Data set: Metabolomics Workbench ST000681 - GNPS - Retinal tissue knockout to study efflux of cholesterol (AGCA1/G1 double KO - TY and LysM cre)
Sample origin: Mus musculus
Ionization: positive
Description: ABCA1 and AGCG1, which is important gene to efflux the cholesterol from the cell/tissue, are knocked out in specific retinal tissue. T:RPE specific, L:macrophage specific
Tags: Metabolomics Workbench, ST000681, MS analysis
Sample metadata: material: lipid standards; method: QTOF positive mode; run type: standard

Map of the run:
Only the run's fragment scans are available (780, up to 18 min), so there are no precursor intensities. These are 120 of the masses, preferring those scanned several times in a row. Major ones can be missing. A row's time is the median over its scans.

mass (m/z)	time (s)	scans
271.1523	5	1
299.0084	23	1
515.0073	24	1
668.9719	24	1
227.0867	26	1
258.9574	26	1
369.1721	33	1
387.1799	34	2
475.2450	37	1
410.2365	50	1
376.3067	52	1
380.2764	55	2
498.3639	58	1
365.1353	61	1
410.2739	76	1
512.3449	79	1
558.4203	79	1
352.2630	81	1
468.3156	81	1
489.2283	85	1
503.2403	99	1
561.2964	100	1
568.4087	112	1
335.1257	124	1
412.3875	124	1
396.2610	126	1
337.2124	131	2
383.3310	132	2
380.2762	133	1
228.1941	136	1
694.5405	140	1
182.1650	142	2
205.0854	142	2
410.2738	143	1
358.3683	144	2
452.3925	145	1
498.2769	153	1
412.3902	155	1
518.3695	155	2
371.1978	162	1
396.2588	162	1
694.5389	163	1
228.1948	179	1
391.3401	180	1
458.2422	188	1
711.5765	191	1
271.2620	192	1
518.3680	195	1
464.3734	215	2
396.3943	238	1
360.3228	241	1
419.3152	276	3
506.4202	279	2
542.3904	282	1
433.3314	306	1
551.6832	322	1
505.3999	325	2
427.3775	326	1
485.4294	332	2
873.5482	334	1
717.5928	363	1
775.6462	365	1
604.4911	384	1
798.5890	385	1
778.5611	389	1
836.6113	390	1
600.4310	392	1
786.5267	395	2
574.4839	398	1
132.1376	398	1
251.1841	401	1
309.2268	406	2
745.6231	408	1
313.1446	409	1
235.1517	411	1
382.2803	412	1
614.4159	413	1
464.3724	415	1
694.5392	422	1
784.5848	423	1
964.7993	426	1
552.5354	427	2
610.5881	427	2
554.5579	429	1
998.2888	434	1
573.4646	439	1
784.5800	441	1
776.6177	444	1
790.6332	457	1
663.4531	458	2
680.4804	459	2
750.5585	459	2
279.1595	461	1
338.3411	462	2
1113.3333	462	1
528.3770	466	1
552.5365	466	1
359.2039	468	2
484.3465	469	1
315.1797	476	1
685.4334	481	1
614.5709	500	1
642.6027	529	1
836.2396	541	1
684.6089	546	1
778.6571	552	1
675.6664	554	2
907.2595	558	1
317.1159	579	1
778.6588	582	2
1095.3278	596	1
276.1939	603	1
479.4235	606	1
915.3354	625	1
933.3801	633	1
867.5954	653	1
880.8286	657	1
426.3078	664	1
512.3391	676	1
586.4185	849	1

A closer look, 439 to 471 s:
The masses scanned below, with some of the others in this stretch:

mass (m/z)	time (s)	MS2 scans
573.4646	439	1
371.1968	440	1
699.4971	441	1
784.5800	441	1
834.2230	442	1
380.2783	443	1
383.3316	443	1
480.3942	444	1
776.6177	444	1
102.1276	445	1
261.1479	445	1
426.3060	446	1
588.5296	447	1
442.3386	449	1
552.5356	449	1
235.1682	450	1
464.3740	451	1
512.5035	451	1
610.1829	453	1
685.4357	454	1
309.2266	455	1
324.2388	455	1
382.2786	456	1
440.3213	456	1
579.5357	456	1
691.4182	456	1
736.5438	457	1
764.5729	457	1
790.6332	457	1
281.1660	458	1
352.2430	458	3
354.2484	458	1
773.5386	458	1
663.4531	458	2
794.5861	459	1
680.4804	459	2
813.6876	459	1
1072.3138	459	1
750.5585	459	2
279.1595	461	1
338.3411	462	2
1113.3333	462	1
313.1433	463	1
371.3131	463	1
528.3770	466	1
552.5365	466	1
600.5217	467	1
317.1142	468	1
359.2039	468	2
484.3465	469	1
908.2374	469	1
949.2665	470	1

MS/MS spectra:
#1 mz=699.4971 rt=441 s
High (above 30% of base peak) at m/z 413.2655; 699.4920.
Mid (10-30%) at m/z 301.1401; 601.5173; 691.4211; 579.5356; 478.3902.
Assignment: A weak lead: PA 34:0, C37H73O8P, [M+Na]+. Estimated probability 0.50.
Assigned peaks: 699.4920 = C37H73NaO8P+ precursor; 601.5173 = C37H70NaO4+ (H3PO4 lost); 579.5356 = C35H72NaO4+; 413.2655 = C19H42O7P+

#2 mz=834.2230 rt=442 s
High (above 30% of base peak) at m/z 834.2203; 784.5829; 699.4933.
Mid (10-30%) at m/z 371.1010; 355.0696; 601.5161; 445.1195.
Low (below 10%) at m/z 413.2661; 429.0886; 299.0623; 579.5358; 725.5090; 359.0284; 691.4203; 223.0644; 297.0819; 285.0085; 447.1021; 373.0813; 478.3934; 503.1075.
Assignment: Reads as siloxane background ion. A better scan would help confirm this. Estimated probability 0.93.

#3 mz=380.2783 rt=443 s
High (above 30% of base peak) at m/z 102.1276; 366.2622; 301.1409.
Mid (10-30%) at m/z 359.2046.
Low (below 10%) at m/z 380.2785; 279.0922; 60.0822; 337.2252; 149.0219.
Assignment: Tentative composition C22H38NO4+. A better scan would help confirm this. Estimated probability 0.74.
Assigned peaks: 380.2785 = C22H38NO4+ precursor; 366.2622 = C21H36NO4+ (CH2 lost); 102.1276 = C6H16N+

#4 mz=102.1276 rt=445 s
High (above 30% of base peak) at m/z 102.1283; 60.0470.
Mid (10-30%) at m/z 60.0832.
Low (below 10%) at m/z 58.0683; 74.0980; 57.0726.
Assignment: Tentative composition C6H16N+.

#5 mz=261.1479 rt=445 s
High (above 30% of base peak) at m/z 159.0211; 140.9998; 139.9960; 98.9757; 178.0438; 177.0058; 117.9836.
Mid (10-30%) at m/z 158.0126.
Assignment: Ion formula C16H21O3+; adduct and structure open. This ion alone may not settle the call.

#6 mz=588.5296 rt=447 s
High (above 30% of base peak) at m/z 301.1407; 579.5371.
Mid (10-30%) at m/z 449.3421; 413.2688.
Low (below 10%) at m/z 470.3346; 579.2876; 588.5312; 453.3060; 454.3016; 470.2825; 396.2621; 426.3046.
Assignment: Tentative composition C36H71NNaO3+. A better scan would help confirm this.

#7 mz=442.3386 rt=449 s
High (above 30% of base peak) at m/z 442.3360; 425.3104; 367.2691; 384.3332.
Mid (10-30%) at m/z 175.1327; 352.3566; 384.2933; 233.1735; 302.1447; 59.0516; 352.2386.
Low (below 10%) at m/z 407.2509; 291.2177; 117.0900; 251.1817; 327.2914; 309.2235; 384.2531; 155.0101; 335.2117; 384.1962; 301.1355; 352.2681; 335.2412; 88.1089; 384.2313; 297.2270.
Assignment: Ion C21H48NO8+, likely [M+NH4]+ of C21H44O8; structure open. Estimated probability 0.92. Likely class: Organooxygen compounds.
Assigned peaks: 442.3360 = C21H48NO8+ precursor; 425.3104 = C21H45O8+ (NH3 lost); 367.2691 = C18H39O7+ (C3H9NO lost); 327.2914 = C20H39O3+; 233.1735 = C12H25O4+; 175.1327 = C9H19O3+; 117.0900 = C6H13O2+
Ranked candidates for C21H44O8 [M+NH4]+: PPG (7), CC(O)COC(C)COC(C)COC(C)COC(C)COC(C)COC(C)CO: 0.13; not listed: 0.87

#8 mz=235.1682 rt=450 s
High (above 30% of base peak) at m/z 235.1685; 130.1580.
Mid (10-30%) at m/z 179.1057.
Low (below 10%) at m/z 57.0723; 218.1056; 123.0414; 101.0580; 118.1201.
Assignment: Precursor loses C4H8 to 179.1057. Low-mass fragments fit 130.1580 C8H20N+. No confident formula. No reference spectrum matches.

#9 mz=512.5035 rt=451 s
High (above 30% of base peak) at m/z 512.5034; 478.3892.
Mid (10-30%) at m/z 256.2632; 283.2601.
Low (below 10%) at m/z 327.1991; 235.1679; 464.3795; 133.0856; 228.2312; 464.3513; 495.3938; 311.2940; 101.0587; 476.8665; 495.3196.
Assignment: Tentative composition C32H66NO3+. May be an in-source fragment.

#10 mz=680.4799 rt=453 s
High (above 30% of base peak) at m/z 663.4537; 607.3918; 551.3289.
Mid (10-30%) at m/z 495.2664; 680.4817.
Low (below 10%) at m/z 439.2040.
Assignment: Likely Tris(2,4-di-tert-butylphenyl)phosphate, CC(C)(C)c1ccc(OP(=O)(Oc2ccc(C(C)(C)C)cc2C(C)(C)C)Oc2ccc(C(C)(C)C)cc2C(C)(C)C)c(C(C)(C)C)c1 (C42H63O4P, [M+NH4]+). Estimated probability 0.73. Likely class: Organic phosphoric acids and derivatives.
Assigned peaks: 680.4817 = C42H67NO4P+ precursor; 663.4537 = C42H64O4P+ (NH3 lost); 607.3918 = C38H56O4P+ (C4H11N lost); 551.3289 = C34H48O4P+; 495.2664 = C30H40O4P+; 439.2040 = C26H32O4P+
Ranked candidates for C42H63O4P [M+NH4]+: Tris(2,4-di-tert-butylphenyl)phosphate, CC(C)(C)c1ccc(OP(=O)(Oc2ccc(C(C)(C)C)cc2C(C)(C)C)Oc2ccc(C(C)(C)C)cc2C(C)(C)C)c(C(C)(C)C)c1: 0.73; tris(3,5-ditert-butylphenyl) phosphate, CC(C)(C)c1cc(OP(=O)(Oc2cc(C(C)(C)C)cc(C(C)(C)C)c2)Oc2cc(C(C)(C)C)cc(C(C)(C)C)c2)cc(C(C)(C)C)c1: 0.04; not listed: 0.23

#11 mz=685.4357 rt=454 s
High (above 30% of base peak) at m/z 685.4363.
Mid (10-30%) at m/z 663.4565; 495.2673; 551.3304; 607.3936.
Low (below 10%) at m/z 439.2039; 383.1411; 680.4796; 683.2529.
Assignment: Comes out with scan 10, and together they fit one molecule, C42H63O4P, as [M+NH4]+ there and [M+Na]+ here. Tentatively Tris(2,4-di-tert-butylphenyl)phosphate, CC(C)(C)c1ccc(OP(=O)(Oc2ccc(C(C)(C)C)cc2C(C)(C)C)Oc2ccc(C(C)(C)C)cc2C(C)(C)C)c(C(C)(C)C)c1 (C42H63O4P, [M+Na]+). Estimated probability 0.63. Likely class: Organic phosphoric acids and derivatives.
Assigned peaks: 685.4363 = C42H63NaO4P+ precursor; 607.3936 = C38H56O4P+ (C4H7Na lost); 551.3304 = C34H48O4P+; 495.2673 = C30H40O4P+; 439.2039 = C26H32O4P+; 383.1411 = C22H24O4P+
Ranked candidates for C42H63O4P [M+Na]+: Tris(2,4-di-tert-butylphenyl)phosphate, CC(C)(C)c1ccc(OP(=O)(Oc2ccc(C(C)(C)C)cc2C(C)(C)C)Oc2ccc(C(C)(C)C)cc2C(C)(C)C)c(C(C)(C)C)c1: 0.63; tris(3,5-ditert-butylphenyl) phosphate, CC(C)(C)c1cc(OP(=O)(Oc2cc(C(C)(C)C)cc(C(C)(C)C)c2)Oc2cc(C(C)(C)C)cc(C(C)(C)C)c2)cc(C(C)(C)C)c1: 0.05; not listed: 0.32

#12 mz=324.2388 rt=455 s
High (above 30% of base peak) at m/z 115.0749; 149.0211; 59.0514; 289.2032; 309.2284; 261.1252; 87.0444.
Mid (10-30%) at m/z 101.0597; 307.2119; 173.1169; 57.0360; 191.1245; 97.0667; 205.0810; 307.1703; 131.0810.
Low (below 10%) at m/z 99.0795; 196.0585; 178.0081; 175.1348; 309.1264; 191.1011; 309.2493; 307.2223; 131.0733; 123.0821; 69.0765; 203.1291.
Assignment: Tentative composition C15H34NO6+. A better scan would help confirm this.

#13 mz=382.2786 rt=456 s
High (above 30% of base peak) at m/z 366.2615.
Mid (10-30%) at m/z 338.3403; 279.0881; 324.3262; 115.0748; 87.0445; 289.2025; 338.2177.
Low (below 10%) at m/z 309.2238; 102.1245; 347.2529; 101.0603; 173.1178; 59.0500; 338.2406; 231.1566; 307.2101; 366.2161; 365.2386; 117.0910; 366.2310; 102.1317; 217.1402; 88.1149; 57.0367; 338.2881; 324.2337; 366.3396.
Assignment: Low-mass fragments fit 101.0603 C5H9O2+, 87.0445 C4H7O2+, 59.0500 C3H7O+. Ranked ion formulas (unconfirmed): C18H40NO7+, score 0.29. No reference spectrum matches.

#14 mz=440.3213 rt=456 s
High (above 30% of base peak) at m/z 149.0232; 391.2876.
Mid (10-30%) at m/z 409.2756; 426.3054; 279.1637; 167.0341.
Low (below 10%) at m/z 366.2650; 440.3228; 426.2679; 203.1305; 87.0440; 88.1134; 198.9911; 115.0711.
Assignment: Precursor loses CH5N to 409.2756. Ranked ion formulas (unconfirmed): C25H46NO3S+, score 0.15. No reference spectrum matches.

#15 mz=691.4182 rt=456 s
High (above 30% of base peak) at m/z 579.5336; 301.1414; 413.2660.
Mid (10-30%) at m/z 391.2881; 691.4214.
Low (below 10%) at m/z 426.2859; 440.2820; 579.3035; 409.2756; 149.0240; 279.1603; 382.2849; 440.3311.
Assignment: Tentative composition C40H60NaO8+. Estimated probability 0.68.

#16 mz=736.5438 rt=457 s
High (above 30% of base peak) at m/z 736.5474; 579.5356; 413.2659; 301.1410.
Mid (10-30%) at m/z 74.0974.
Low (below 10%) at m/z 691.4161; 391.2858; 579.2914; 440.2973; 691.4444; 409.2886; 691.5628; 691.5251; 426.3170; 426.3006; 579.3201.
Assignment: Low-mass fragments fit 74.0974 C4H12N+. Ranked ion formulas (unconfirmed): C39H79NO9P+, score 0.11. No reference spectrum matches.

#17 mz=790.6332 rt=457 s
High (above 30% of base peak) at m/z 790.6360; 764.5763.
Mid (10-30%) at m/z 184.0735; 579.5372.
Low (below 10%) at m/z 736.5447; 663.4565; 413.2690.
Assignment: Ion formula C44H89NO8P+; adduct and structure open.

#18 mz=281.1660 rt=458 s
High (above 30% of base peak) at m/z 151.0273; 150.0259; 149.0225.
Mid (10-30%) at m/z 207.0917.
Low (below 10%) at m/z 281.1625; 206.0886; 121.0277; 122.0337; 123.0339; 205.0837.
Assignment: Tentative composition C16H23O4+. What was isolated is the M+2 isotope of that ion.

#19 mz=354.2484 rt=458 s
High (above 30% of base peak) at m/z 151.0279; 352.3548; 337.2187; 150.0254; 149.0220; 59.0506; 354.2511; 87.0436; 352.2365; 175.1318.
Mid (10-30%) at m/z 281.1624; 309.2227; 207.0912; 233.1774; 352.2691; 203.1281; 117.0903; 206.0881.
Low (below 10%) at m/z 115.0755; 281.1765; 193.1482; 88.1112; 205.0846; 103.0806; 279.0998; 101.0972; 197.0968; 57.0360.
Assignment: Tentative composition C16H36NO7+. A better scan would help confirm this. Some main peaks are unassigned, so the spectrum may be mixed.

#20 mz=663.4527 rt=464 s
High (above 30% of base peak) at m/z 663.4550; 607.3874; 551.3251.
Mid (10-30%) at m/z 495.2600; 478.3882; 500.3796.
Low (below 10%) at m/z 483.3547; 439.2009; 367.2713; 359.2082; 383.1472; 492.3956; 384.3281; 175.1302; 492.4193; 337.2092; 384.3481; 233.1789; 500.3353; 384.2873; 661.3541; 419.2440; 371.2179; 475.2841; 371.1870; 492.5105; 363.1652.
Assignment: Comes out with scan 10, and together they fit one molecule, C42H63O4P, as [M+NH4]+ there and [M+H]+ here. Likely Tris(2,4-di-tert-butylphenyl)phosphate, CC(C)(C)c1ccc(OP(=O)(Oc2ccc(C(C)(C)C)cc2C(C)(C)C)Oc2ccc(C(C)(C)C)cc2C(C)(C)C)c(C(C)(C)C)c1 or a close isomer (C42H63O4P, [M+H]+). Estimated probability 0.88. Likely class: Organic phosphoric acids and derivatives.
Assigned peaks: 663.4550 = C42H64O4P+ precursor; 607.3874 = C38H56O4P+ (C4H8 lost); 551.3251 = C34H48O4P+; 483.3547 = C28H52O4P+; 439.2009 = C26H32O4P+
Ranked candidates for C42H63O4P [M+H]+: Tris(2,4-di-tert-butylphenyl)phosphate, CC(C)(C)c1ccc(OP(=O)(Oc2ccc(C(C)(C)C)cc2C(C)(C)C)Oc2ccc(C(C)(C)C)cc2C(C)(C)C)c(C(C)(C)C)c1: 0.44; not listed: 0.56

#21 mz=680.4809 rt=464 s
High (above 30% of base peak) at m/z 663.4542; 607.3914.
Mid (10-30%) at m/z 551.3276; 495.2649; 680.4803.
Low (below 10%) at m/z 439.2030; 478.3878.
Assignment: Likely Tris(2,4-di-tert-butylphenyl)phosphate, CC(C)(C)c1ccc(OP(=O)(Oc2ccc(C(C)(C)C)cc2C(C)(C)C)Oc2ccc(C(C)(C)C)cc2C(C)(C)C)c(C(C)(C)C)c1 (C42H63O4P, [M+NH4]+). Estimated probability 0.73. Likely class: Organic phosphoric acids and derivatives.
Assigned peaks: 680.4803 = C42H67NO4P+ precursor; 663.4542 = C42H64O4P+ (NH3 lost); 607.3914 = C38H56O4P+ (C4H11N lost); 551.3276 = C34H48O4P+; 495.2649 = C30H40O4P+; 439.2030 = C26H32O4P+
Ranked candidates for C42H63O4P [M+NH4]+: Tris(2,4-di-tert-butylphenyl)phosphate, CC(C)(C)c1ccc(OP(=O)(Oc2ccc(C(C)(C)C)cc2C(C)(C)C)Oc2ccc(C(C)(C)C)cc2C(C)(C)C)c(C(C)(C)C)c1: 0.73; tris(3,5-ditert-butylphenyl) phosphate, CC(C)(C)c1cc(OP(=O)(Oc2cc(C(C)(C)C)cc(C(C)(C)C)c2)Oc2cc(C(C)(C)C)cc(C(C)(C)C)c2)cc(C(C)(C)C)c1: 0.04; not listed: 0.23

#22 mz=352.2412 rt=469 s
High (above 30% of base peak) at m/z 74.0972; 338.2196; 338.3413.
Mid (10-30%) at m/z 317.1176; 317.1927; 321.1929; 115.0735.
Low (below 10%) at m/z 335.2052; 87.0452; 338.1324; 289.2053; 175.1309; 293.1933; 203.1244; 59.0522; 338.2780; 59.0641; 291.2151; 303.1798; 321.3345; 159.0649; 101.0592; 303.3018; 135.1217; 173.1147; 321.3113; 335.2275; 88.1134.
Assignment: Low-mass fragments fit 87.0452 C4H7O2+, 74.0972 C4H12N+. No confident formula. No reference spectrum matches.

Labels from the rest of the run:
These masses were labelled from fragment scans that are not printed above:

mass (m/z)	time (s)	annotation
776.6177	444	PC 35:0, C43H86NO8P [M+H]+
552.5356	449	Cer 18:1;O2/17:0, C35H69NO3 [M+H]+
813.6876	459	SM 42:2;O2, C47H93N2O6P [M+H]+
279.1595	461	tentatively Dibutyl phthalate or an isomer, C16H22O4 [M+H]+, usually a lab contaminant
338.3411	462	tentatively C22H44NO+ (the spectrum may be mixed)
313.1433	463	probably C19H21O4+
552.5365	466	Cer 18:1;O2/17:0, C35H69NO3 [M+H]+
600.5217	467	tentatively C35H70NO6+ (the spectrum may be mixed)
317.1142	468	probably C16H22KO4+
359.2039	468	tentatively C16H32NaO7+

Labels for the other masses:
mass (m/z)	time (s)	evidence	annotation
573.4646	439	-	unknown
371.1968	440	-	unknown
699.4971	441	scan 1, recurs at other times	tentatively PA 34:0, C37H73O8P [M+Na]+ (perhaps background, or a peak's tail)
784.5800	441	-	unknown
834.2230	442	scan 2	probably a siloxane background ion
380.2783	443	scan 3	tentatively C22H38NO4+
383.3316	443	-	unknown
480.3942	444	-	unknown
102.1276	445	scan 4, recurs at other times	tentatively C6H16N+ (perhaps background, or a peak's tail)
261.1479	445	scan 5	probably C16H21O3+
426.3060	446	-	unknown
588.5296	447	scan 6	tentatively C36H71NNaO3+
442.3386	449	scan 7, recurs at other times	probably C21H44O8 [M+NH4]+ (perhaps background, or a peak's tail)
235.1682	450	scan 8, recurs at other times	unknown (perhaps background, or a peak's tail)
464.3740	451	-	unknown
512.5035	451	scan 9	tentatively C32H66NO3+
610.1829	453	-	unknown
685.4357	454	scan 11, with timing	probably [M+Na]+ of the molecule that gives 663.4531 (likely Tris(2,4-di-tert-butylphenyl)phosphate or an isomer), usually a lab contaminant
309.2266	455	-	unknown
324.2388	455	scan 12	tentatively C15H34NO6+
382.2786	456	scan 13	unknown
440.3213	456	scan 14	unknown
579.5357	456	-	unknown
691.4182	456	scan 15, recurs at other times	tentatively C40H60NaO8+ (perhaps background, or a peak's tail)
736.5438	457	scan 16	unknown
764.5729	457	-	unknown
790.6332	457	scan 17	probably C44H89NO8P+
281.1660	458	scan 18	perhaps an isotope peak of C16H23O4+
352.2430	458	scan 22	unknown
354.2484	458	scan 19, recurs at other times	tentatively C16H36NO7+ (the spectrum may be mixed) (perhaps background, or a peak's tail)
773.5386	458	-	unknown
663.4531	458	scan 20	likely Tris(2,4-di-tert-butylphenyl)phosphate or an isomer, C42H63O4P [M+H]+, usually a lab contaminant
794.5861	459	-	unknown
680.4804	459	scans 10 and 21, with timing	probably [M+NH4]+ of the molecule that gives 663.4531 (likely Tris(2,4-di-tert-butylphenyl)phosphate or an isomer), usually a lab contaminant
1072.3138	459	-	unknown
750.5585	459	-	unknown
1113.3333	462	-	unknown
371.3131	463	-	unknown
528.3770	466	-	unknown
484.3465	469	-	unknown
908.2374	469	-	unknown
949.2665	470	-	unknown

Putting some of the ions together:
- At 458 s, 3 masses probably come from one molecule, likely Tris(2,4-di-tert-butylphenyl)phosphate or an isomer (C42H63O4P), usually a lab contaminant: 663.4531 [M+H]+, 685.4357 [M+Na]+ and 680.4804 [M+NH4]+.